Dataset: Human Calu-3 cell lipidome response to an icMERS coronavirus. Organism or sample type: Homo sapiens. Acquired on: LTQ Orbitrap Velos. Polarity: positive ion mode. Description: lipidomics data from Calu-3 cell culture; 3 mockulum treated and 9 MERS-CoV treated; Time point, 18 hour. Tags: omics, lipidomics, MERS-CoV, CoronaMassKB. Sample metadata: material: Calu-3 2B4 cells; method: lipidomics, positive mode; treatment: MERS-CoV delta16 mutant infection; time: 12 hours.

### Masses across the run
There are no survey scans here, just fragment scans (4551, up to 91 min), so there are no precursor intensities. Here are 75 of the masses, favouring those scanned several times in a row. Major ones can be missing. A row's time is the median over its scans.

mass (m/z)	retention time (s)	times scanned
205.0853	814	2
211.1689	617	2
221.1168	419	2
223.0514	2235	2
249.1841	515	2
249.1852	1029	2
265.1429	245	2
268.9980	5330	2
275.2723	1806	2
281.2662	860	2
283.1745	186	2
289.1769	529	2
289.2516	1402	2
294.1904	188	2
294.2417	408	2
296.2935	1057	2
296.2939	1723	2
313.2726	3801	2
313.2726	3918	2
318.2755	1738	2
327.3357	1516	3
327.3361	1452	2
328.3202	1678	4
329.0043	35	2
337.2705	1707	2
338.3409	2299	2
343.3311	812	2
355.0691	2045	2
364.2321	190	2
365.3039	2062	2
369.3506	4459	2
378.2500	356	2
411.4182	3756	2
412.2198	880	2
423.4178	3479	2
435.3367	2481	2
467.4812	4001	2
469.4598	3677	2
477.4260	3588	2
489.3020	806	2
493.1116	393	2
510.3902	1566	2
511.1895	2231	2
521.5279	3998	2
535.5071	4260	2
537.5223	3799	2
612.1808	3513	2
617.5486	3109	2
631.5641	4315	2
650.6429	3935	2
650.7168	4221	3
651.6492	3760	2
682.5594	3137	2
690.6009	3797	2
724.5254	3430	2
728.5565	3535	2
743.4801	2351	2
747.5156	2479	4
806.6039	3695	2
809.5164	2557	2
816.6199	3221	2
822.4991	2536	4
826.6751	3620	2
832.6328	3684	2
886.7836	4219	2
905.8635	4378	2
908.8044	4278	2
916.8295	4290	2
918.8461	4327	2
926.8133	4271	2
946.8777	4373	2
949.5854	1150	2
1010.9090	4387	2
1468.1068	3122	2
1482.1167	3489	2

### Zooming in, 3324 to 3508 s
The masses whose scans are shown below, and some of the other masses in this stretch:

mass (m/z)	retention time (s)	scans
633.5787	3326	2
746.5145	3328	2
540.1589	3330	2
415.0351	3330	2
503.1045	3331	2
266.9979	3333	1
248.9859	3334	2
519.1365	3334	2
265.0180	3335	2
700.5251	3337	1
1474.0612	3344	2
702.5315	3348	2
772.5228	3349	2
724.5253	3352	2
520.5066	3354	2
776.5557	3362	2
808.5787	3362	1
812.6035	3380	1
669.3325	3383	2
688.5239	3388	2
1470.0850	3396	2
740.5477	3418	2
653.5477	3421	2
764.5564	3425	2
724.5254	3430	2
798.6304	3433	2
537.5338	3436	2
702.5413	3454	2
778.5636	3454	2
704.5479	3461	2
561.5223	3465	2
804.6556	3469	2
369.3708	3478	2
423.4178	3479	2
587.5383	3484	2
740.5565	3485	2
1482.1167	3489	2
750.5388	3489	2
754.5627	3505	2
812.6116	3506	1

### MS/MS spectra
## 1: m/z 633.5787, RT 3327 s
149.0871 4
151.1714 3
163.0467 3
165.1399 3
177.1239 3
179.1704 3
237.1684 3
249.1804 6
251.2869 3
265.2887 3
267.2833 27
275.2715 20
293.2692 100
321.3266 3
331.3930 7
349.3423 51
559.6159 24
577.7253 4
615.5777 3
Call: Best ion formula, uncertain: C41H77O4+. A better scan would help confirm this.

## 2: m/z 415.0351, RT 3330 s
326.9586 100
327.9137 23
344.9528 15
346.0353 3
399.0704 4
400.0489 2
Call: Reads as inorganic or metal-containing ion. A better scan would help confirm this.

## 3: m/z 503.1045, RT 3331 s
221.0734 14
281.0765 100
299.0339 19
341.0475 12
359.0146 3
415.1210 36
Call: Reads as siloxane background ion. A better scan would help confirm this.

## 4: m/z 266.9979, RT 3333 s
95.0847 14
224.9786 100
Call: Reads as inorganic or metal-containing ion. A better scan would help confirm this.

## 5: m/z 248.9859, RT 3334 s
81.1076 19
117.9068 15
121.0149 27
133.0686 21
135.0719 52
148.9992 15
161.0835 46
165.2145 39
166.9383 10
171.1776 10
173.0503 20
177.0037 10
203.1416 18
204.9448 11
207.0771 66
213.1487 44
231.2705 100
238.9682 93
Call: Reads as inorganic or metal-containing ion. A better scan would help confirm this.

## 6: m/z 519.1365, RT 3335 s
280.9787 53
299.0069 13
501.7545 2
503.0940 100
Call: Reads as siloxane background ion. A better scan would help confirm this.

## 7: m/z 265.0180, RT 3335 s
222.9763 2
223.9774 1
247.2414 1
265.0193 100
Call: Reads as inorganic or metal-containing ion. A better scan would help confirm this.

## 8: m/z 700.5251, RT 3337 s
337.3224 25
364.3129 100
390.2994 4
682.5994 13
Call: Best ion formula, uncertain: C39H75NO7P+. Likely class: Glycerophospholipids. A better scan would help confirm this.

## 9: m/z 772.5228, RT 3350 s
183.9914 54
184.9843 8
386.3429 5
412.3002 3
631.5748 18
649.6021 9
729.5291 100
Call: Best ion formula, uncertain: C43H76NNaO7P+. A better scan would help confirm this. Some main peaks are unassigned, so the spectrum may be mixed.

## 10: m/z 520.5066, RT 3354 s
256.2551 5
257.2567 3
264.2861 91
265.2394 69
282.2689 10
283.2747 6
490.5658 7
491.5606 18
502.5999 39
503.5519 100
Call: The ion is C34H66NO2+. A better scan would help confirm this. Some main peaks are unassigned, so the spectrum may be mixed.

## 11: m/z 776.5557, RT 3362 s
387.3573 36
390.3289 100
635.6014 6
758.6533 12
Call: Tentatively the lipid PE O-40:7 (C45H78NO7P, [M+H]+). A better scan would help confirm this.

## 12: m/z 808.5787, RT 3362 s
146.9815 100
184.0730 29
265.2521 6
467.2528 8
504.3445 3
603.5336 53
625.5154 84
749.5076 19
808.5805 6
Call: Tentatively the lipid PC 36:2 (C44H84NO8P, [M+Na]+). A better scan would help confirm this.
Peaks: 146.9815 = C2H5NaO4P+; 265.2521 = C18H33O+; 467.2528 = C23H41NaO6P+; 749.5076 = C41H75NaO8P+ loss of C3H9N; 808.5805 = C44H84NNaO8P+ (precursor)

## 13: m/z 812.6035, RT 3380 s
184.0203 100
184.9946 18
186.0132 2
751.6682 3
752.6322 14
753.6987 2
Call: Best ion formula, uncertain: C46H85NO8P+. The selected precursor is its M+2 isotope peak.

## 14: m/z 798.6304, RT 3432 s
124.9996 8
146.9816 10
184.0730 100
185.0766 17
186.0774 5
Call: [M+H]+ of PC O-38:3, C46H88NO7P.
Peaks: 124.9996 = C2H6O4P+; 184.0730 = C5H15NO4P+

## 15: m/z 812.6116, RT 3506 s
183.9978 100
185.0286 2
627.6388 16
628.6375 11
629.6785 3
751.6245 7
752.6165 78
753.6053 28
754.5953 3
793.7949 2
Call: Best ion formula, uncertain: C46H87NO8P+. A better scan would help confirm this.

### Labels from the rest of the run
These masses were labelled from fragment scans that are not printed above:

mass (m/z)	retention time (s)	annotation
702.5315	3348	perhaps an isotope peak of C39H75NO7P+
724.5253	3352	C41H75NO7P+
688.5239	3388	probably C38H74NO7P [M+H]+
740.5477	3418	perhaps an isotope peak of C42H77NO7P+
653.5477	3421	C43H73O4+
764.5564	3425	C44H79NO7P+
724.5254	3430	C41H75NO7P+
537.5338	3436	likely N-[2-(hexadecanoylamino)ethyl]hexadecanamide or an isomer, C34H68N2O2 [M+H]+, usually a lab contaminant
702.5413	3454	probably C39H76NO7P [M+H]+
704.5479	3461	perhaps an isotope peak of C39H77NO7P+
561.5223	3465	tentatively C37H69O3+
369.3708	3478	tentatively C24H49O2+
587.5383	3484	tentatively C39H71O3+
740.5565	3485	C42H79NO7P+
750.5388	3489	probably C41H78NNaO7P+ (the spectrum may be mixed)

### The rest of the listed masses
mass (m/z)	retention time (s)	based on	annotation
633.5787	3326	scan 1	tentatively C41H77O4+
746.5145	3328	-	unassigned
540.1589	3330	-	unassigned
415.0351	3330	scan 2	probably an inorganic or metal-containing ion
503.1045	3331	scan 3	probably a siloxane background ion
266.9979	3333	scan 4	probably an inorganic or metal-containing ion
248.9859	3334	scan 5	probably an inorganic or metal-containing ion
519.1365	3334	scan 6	probably a siloxane background ion
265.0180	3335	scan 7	probably an inorganic or metal-containing ion
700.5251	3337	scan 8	tentatively C39H75NO7P+
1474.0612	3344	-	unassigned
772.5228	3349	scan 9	tentatively C43H76NNaO7P+ (the spectrum may be mixed)
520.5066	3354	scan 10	probably C34H66NO2+ (the spectrum may be mixed)
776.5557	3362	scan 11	tentatively PE O-40:7, C45H78NO7P [M+H]+
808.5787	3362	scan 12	tentatively PC 36:2, C44H84NO8P [M+Na]+
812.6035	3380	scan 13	perhaps an isotope peak of C46H85NO8P+
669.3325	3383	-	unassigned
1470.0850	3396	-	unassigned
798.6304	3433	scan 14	PC O-38:3, C46H88NO7P [M+H]+
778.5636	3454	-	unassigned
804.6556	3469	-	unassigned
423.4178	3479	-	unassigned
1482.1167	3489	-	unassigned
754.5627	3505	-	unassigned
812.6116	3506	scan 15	tentatively C46H87NO8P+